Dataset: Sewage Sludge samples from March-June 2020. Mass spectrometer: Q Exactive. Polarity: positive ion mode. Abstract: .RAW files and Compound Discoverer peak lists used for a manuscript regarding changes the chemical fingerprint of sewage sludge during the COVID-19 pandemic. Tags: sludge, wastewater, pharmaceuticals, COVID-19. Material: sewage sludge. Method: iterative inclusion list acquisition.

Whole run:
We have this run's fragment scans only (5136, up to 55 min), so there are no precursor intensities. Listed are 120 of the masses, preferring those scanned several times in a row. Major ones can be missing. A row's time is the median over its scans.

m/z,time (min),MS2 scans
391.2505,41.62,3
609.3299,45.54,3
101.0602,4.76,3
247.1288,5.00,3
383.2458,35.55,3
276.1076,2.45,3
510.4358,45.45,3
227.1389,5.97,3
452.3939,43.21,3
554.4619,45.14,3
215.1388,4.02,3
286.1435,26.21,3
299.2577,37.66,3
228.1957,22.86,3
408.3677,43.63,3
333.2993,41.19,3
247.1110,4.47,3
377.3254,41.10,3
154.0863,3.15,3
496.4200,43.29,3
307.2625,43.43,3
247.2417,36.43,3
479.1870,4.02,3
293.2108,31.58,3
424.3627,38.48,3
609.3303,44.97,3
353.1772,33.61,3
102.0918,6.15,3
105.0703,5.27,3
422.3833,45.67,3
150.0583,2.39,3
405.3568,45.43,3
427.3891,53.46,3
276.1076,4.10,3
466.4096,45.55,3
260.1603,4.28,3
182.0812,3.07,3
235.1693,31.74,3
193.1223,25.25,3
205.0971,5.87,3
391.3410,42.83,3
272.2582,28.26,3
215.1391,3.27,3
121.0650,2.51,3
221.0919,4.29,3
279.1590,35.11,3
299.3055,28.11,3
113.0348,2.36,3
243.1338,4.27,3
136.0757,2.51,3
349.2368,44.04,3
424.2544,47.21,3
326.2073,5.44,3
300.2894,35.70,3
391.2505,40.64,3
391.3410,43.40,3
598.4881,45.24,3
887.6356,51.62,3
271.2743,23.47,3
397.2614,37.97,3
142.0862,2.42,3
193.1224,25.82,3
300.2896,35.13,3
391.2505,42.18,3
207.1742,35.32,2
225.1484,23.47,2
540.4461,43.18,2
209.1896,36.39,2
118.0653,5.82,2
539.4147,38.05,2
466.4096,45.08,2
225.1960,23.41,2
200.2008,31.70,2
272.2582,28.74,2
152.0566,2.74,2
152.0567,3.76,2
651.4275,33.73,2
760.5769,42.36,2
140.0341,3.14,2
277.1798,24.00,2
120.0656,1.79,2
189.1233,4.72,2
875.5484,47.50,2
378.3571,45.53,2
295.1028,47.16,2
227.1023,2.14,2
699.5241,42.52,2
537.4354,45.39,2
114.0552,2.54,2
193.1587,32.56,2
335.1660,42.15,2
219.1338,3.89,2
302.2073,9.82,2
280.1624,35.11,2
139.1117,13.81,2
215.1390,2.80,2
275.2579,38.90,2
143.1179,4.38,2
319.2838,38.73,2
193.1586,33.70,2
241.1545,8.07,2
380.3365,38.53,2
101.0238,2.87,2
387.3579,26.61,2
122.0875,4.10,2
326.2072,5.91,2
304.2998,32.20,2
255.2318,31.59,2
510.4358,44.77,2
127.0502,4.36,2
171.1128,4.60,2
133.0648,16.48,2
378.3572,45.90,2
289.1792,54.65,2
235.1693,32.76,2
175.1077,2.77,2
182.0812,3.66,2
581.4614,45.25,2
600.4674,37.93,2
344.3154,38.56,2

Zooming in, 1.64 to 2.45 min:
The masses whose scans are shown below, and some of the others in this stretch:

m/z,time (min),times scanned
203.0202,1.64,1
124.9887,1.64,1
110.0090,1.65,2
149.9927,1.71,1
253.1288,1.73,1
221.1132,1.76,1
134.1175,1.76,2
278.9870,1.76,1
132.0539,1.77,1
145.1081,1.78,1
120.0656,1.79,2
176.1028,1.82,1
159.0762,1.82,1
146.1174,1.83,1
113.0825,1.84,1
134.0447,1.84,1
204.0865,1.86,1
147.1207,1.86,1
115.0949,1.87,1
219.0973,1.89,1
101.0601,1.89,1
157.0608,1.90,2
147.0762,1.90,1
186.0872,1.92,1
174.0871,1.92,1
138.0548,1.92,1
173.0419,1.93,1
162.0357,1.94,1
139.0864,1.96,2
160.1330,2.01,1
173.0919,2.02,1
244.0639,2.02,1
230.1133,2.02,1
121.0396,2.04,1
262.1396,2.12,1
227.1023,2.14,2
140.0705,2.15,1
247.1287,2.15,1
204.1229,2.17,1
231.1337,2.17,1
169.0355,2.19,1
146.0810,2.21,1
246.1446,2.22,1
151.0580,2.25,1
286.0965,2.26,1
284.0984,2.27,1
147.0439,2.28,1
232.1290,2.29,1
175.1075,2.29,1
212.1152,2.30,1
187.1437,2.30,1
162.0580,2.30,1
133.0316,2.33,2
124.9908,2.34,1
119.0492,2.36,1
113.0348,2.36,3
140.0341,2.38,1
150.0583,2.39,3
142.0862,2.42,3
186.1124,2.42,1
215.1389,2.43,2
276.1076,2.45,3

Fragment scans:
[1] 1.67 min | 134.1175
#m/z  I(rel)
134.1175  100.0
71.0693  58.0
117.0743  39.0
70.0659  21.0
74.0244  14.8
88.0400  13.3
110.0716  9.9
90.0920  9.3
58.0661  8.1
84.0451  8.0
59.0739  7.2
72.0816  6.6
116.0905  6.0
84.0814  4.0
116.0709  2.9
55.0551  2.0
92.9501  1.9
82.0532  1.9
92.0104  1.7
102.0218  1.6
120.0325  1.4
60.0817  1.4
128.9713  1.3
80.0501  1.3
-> Ion formula probably C6H16NO2+. This scan alone may not settle the call. Much of the strong signal is not assigned to this ion.

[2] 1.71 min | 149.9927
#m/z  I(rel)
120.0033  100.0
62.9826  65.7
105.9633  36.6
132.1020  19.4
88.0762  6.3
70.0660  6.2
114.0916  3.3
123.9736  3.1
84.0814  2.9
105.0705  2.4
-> Unknown.

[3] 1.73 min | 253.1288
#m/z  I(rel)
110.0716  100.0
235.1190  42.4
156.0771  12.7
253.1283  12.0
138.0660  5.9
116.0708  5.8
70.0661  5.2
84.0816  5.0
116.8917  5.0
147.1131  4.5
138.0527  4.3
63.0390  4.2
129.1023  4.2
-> Tentatively Histidylproline, NC(Cc1c[nH]cn1)C(=O)N1CCCC1C(=O)O or a related isomer (C11H16N4O3, [M+H]+). (p = 0.54). Class: Carboxylic acids and derivatives.
Annotated peaks: 253.1283 C11H17N4O3+ precursor; 235.1190 C11H15N4O2+ loss of H2O; 156.0771 C6H10N3O2+ loss of C5H7NO; 138.0660 C6H8N3O+; 129.1023 C6H13N2O+; 116.0708 C5H10NO2+; 110.0716 C5H8N3+; 84.0816 C5H10N+; 70.0661 C4H8N+

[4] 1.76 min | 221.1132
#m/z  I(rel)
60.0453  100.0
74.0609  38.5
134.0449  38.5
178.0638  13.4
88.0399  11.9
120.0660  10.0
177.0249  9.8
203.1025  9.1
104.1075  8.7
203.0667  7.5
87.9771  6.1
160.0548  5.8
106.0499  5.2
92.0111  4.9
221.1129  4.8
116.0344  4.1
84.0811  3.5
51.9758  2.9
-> C8H17N2O5+; most likely C8H16N2O5 as [M+H]+. No structure assigned. (p = 0.96). Class: Carboxylic acids and derivatives.
Annotated peaks: 221.1129 C8H17N2O5+ precursor; 203.1025 C8H15N2O4+ loss of H2O; 134.0449 C4H8NO4+ loss of C4H9NO; 120.0660 C4H10NO3+; 116.0344 C4H6NO3+; 106.0499 C3H8NO3+; 104.1075 C5H14NO+; 88.0399 C3H6NO2+; 74.0609 C3H8NO+; 60.0453 C2H6NO+
Candidates for C8H16N2O5 [M+H]+, with the chance of each: threonyl-threonine, CC(O)C(N)C(=O)NC(C(=O)O)C(C)O, p=31%; other, p=69%

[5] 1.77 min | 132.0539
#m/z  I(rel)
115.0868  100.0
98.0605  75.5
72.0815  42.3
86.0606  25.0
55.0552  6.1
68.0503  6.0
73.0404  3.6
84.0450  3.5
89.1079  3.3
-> Low-mass fragments fit 86.0606 C4H8NO+.

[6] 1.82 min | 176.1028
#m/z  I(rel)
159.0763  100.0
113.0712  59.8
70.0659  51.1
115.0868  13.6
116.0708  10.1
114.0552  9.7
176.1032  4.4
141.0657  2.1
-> Putatively Citrulline (C6H13N3O3, [M+H]+): NC(=O)NCCCC(N)C(=O)O. (Organic acids and derivatives / Carboxylic acids and derivatives).
Annotated peaks: 176.1032 C6H14N3O3+ precursor; 159.0763 C6H11N2O3+ loss of NH3; 141.0657 C6H9N2O2+ loss of H2O + NH3; 116.0708 C5H10NO2+ loss of CH4N2O; 115.0868 C5H11N2O+ loss of CH3NO2; 114.0552 C5H8NO2+ loss of CH6N2O; 113.0712 C5H9N2O+ loss of CH5NO2; 70.0659 C4H8N+

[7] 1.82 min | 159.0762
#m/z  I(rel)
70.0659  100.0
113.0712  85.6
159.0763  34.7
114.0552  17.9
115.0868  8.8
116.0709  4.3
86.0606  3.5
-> Appears at about the same time as scan 6, and together they fit one molecule, C6H13N3O3, as [M+H]+ there and [M+H-NH3]+ here. The ion is then C6H11N2O3+.
Annotated peaks: 159.0763 C6H11N2O3+ precursor; 116.0709 C5H10NO2+ loss of HNCO; 115.0868 C5H11N2O+ loss of CO2; 114.0552 C5H8NO2+ loss of CH3NO; 113.0712 C5H9N2O+ loss of CH2O2; 70.0659 C4H8N+ loss of C2H3NO3

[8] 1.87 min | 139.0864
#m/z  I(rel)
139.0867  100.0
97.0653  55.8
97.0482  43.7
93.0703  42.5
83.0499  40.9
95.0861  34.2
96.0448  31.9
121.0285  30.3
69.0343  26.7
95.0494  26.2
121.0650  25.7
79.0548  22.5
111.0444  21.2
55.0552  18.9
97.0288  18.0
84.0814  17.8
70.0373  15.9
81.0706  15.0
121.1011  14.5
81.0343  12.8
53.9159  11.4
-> C7H11N2O+; most likely C7H10N2O as [M+H]+. No structure assigned. (p = 0.83).
Annotated peaks: 139.0867 C7H11N2O+ precursor; 97.0653 C6H9O+ loss of CH2N2; 96.0448 C5H6NO+ loss of C2H5N; 95.0494 C6H7O+ loss of CH4N2; 84.0814 C5H10N+ loss of C2HNO; 83.0499 C5H7O+ loss of C2H4N2; 81.0706 C6H9+ loss of CH2N2O; 81.0343 C5H5O+ loss of C2H6N2; 79.0548 C6H7+ loss of CH4N2O; 69.0343 C4H5O+ loss of C3H6N2; 55.0552 C4H7+ loss of C3H4N2O
Candidates for C7H10N2O [M+H]+, with the chance of each: 6,7-diazabicyclo[3.2.2]non-6-en-3-one, O=C1CC2CCC(C1)N=N2, p=9%; 6,6-dimethyl-2,3-diazabicyclo[3.2.0]hept-2-en-7-one, CC1(C)C(=O)C2N=NCC21, p=7%; 1-diazo-5-methylhex-4-en-2-one, CC(C)=CCC(=O)C=[N+]=[N-], p=3%; other, p=81%

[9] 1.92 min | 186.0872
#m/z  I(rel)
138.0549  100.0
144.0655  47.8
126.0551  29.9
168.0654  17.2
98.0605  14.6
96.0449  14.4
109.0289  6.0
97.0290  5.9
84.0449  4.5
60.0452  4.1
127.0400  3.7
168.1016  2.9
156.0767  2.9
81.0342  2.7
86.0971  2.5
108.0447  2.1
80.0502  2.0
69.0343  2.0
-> Composition C7H12N3O3+; not identified further.

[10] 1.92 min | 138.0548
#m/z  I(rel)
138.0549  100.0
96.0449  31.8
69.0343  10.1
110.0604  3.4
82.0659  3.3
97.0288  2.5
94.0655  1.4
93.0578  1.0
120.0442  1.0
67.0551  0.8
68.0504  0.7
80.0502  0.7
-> Composition C7H8NO2+; not identified further. (p = 1.00).
Annotated peaks: 138.0549 C7H8NO2+ precursor; 110.0604 C6H8NO+ loss of CO; 97.0288 C5H5O2+ loss of C2H3N; 96.0449 C5H6NO+ loss of C2H2O; 94.0655 C6H8N+ loss of CO2; 82.0659 C5H8N+ loss of C2O2; 69.0343 C4H5O+ loss of C3H3NO

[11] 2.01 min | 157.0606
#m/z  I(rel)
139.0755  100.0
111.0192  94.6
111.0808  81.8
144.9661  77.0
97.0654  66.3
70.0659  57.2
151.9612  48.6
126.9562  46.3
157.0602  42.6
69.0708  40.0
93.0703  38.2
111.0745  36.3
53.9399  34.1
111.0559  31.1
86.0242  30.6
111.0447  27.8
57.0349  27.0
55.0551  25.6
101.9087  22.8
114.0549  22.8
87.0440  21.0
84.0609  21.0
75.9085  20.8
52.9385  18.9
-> Ion formula probably C6H9N2O3+. This ion alone may not settle the call.

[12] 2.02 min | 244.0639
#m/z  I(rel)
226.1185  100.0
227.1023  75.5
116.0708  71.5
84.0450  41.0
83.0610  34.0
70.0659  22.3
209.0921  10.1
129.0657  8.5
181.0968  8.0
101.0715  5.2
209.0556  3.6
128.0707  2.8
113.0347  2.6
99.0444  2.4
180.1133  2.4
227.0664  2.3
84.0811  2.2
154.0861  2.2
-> Low-mass fragments fit 116.0708 C5H10NO2+, 84.0450 C4H6NO+.

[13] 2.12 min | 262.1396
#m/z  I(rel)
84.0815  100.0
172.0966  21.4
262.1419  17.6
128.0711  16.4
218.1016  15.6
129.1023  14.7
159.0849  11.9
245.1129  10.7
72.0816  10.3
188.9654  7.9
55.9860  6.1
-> C10H20N3O5+; most likely C10H19N3O5 as [M+H]+. No structure assigned. (p = 0.96).
Annotated peaks: 262.1419 C10H20N3O5+ precursor; 172.0966 C8H14NO3+ loss of C2H6N2O2; 129.1023 C6H13N2O+; 128.0711 C6H10NO2+; 84.0815 C5H10N+; 72.0816 C4H10N+
Candidates for C10H19N3O5 [M+H]+, with the chance of each: H-Lys-Asp-OH, NCCCCC(N)C(=O)NC(CC(=O)O)C(=O)O, p=39%; Alpha-Aspartyl-lysine, NCCCCC(NC(=O)C(N)CC(=O)O)C(=O)O, p=12%; other, p=49%

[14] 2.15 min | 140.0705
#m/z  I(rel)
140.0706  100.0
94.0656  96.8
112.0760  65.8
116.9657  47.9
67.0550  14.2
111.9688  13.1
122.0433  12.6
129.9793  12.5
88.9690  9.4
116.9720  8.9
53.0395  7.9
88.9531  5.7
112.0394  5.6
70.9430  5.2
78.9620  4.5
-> Composition C7H10NO2+; not identified further. (p = 0.99).
Annotated peaks: 140.0706 C7H10NO2+ precursor; 112.0760 C6H10NO+ loss of CO; 112.0394 C5H6NO2+ loss of C2H4; 94.0656 C6H8N+ loss of CH2O2; 67.0550 C5H7+ loss of C2H3NO2; 53.0395 C4H5+ loss of C3H5NO2

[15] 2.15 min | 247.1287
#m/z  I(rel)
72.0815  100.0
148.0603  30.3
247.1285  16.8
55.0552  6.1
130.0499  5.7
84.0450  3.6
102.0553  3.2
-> Neutral formula C10H18N2O5 ([M+H]+); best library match Val-Glu, SMILES CC(C)C(N)C(=O)NC(CCC(=O)O)C(=O)O. Class: Carboxylic acids and derivatives.
Annotated peaks: 247.1285 C10H19N2O5+ precursor; 148.0603 C5H10NO4+ loss of C5H9NO; 130.0499 C5H8NO3+; 102.0553 C4H8NO2+; 84.0450 C4H6NO+; 72.0815 C4H10N+ valine immonium; 55.0552 C4H7+

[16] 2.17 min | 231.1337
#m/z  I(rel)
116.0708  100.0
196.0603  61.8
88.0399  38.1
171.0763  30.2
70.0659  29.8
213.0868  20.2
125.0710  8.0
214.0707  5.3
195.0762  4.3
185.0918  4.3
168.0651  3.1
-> Composition C10H19N2O4+; not identified further. (p = 0.91). Class: Carboxylic acids and derivatives.
Annotated peaks: 185.0918 C8H13N2O3+ loss of C2H6O; 171.0763 C7H11N2O3+ loss of C3H8O; 125.0710 C6H9N2O+; 116.0708 C5H10NO2+; 88.0399 C3H6NO2+; 70.0659 C4H8N+

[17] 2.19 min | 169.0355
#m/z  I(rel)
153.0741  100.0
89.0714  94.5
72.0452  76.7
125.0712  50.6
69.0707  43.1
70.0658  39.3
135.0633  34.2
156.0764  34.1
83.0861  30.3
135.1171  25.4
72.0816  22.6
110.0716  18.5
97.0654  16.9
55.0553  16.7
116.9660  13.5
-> Composition C5H5N4O3+; not identified further. This scan alone may not settle the call. Much of the strong signal is not assigned to this ion.

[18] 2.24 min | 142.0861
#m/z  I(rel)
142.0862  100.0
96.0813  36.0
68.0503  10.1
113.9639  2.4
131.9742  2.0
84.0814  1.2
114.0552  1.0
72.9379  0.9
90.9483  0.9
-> Composition C7H12NO2+; not identified further. (p = 1.00).
Annotated peaks: 142.0862 C7H12NO2+ precursor; 96.0813 C6H10N+ loss of CH2O2; 68.0503 C4H6N+ loss of C3H6O2

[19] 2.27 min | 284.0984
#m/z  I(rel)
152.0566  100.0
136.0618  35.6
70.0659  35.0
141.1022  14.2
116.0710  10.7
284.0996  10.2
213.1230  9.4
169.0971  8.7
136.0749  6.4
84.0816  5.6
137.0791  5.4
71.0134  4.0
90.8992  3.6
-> C10H14N5O5+; most likely C10H13N5O5 as [M+H]+. No structure assigned. (p = 0.91). Class: Purine nucleosides.
Annotated peaks: 284.0996 C10H14N5O5+ precursor; 169.0971 C8H13N2O2+; 152.0566 C5H6N5O+; 141.1022 C7H13N2O+; 116.0710 C5H10NO2+; 84.0816 C5H10N+; 71.0134 C3H3O2+; 70.0659 C4H8N+
Candidates for C10H13N5O5 [M+H]+, with the chance of each: Guanosine, Nc1nc2c(ncn2C2OC(CO)C(O)C2O)c(=O)[nH]1, p=17%; Crotonoside, Nc1nc(O)nc2c1ncn2C1OC(CO)C(O)C1O, p=4%; other, p=79%

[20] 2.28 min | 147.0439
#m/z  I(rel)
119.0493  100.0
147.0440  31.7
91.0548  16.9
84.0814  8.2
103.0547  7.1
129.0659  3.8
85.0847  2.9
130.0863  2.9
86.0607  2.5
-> Composition C9H7O2+; not identified further. May be an in-source fragment. (p = 1.00).
Annotated peaks: 147.0440 C9H7O2+ precursor; 119.0493 C8H7O+ loss of CO; 103.0547 C8H7+ loss of CO2; 91.0548 C7H7+ loss of C2O2

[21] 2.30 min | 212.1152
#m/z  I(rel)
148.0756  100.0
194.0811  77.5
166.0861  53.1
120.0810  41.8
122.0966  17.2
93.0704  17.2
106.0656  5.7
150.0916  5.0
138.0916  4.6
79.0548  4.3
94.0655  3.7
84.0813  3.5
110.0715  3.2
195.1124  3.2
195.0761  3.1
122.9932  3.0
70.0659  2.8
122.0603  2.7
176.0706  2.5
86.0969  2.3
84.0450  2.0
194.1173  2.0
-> Low-mass fragments fit 150.0916 C9H12NO+, 122.0966 C8H12N+, 120.0810 C8H10N+, 106.0656 C7H8N+, 93.0704 C7H9+.

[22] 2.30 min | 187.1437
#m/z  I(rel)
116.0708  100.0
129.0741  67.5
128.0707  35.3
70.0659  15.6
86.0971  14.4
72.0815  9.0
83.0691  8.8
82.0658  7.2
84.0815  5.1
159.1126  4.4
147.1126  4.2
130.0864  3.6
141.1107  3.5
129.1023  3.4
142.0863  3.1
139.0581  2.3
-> Ion formula probably C9H19N2O2+. (p = 0.65).
Annotated peaks: 159.1126 C7H15N2O2+ loss of C2H4; 147.1126 C6H15N2O2+ loss of C3H4; 128.0707 C6H10NO2+ loss of C3H9N; 116.0708 C5H10NO2+ loss of C4H9N; 86.0971 C5H12N+; 84.0815 C5H10N+; 82.0658 C5H8N+; 72.0815 C4H10N+; 70.0659 C4H8N+

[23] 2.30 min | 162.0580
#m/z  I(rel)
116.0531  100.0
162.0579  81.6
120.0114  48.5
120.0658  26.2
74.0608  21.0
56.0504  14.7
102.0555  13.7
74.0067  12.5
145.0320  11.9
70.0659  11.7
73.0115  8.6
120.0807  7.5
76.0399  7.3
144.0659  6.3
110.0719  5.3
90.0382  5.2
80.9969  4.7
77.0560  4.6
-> [M+H]+ of C6H11NO2S; best candidate, uncertain: S-allyl-L-cysteine, C=CCSCC(N)C(=O)O. (p = 0.55). Class: Carboxylic acids and derivatives.
Annotated peaks: 162.0579 C6H12NO2S+ precursor; 145.0320 C6H9O2S+ loss of NH3; 120.0114 C3H6NO2S+ loss of C3H6; 116.0531 C5H10NS+ loss of CH2O2; 102.0555 C4H8NO2+ loss of C2H4S; 90.0382 C3H8NS+ loss of C3H4O2; 80.9969 C4HO2+; 76.0399 C2H6NO2+ loss of C4H6S; 74.0608 C3H8NO+ loss of C3H4OS; 74.0067 C2H4NS+ loss of C4H8O2; 73.0115 C3H5S+ loss of C3H7NO2; 70.0659 C4H8N+ loss of C2H4O2S; 56.0504 C3H6N+
Candidates for C6H11NO2S [M+H]+, with the chance of each: S-allyl-L-cysteine, C=CCSCC(N)C(=O)O, p=55%; 6-methylthiomorpholine-3-carboxylic acid, CC1CNC(C(=O)O)CS1, p=5%; 5-methylthiomorpholine-3-carboxylic acid, CC1CSCC(C(=O)O)N1, p=3%; other, p=37%

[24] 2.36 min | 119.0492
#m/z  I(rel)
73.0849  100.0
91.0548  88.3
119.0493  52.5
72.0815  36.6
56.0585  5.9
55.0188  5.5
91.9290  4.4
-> Composition C8H7O+; not identified further. This scan alone may not settle the call.

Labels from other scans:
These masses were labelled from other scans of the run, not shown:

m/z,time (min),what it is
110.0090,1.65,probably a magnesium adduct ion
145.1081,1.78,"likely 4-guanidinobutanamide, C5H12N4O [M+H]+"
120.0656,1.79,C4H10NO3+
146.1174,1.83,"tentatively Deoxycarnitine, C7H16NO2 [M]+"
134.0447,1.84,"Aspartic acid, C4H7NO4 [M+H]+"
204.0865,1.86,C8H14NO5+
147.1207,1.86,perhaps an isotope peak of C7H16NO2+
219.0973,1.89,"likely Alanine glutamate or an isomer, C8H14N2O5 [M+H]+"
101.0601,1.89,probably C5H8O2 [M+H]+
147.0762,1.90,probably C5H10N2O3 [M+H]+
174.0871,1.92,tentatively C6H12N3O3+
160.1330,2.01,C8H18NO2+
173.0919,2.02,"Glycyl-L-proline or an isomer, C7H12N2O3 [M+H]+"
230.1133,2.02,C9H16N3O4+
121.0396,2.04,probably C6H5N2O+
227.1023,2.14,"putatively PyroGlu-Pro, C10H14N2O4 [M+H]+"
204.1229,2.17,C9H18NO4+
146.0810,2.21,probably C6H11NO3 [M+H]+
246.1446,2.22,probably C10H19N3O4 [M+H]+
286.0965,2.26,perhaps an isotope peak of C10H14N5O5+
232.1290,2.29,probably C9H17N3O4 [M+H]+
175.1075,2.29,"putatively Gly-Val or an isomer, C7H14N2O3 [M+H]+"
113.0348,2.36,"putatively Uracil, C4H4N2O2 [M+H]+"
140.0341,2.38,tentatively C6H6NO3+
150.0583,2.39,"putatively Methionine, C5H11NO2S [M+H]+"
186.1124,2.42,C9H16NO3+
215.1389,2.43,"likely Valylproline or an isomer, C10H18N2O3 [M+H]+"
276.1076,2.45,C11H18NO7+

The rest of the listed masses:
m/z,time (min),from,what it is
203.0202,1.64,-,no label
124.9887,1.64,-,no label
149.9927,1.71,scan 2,no label
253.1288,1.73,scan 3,"tentatively Histidylproline or an isomer, C11H16N4O3 [M+H]+"
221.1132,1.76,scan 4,probably C8H16N2O5 [M+H]+
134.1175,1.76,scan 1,tentatively C6H16NO2+ (the spectrum may be mixed)
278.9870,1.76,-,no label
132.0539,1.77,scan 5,no label
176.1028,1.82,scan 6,"putatively Citrulline, C6H13N3O3 [M+H]+"
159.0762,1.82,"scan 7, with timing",probably [M+H-NH3]+ of the molecule that gives 176.1028 (putatively Citrulline)
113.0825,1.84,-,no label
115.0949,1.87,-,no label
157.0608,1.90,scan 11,tentatively C6H9N2O3+
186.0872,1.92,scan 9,probably C7H12N3O3+
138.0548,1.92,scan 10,C7H8NO2+
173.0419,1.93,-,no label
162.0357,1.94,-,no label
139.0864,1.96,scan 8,probably C7H10N2O [M+H]+
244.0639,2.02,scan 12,no label
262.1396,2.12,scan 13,probably C10H19N3O5 [M+H]+
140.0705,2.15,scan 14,C7H10NO2+
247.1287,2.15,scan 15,"putatively Val-Glu, C10H18N2O5 [M+H]+"
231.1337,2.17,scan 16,C10H19N2O4+
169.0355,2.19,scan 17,probably C5H5N4O3+ (the spectrum may be mixed)
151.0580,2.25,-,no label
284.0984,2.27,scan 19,probably C10H13N5O5 [M+H]+
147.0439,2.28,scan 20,C9H7O2+
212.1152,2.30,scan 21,no label
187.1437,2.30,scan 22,tentatively C9H19N2O2+
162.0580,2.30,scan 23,"tentatively S-allyl-L-cysteine, C6H11NO2S [M+H]+"
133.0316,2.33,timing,probably [M+H-NH3]+ of the molecule that gives 150.0583 (putatively Methionine)
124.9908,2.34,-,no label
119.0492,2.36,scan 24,probably C8H7O+
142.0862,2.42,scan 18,C7H12NO2+

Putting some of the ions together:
- At 1.82 min, 2 masses probably come from one molecule, putatively Citrulline (C6H13N3O3): 176.1028 [M+H]+ and 159.0762 [M+H-NH3]+.
- At 2.39 min, 2 masses probably come from one molecule, putatively Methionine (C5H11NO2S): 150.0583 [M+H]+ and 133.0316 [M+H-NH3]+.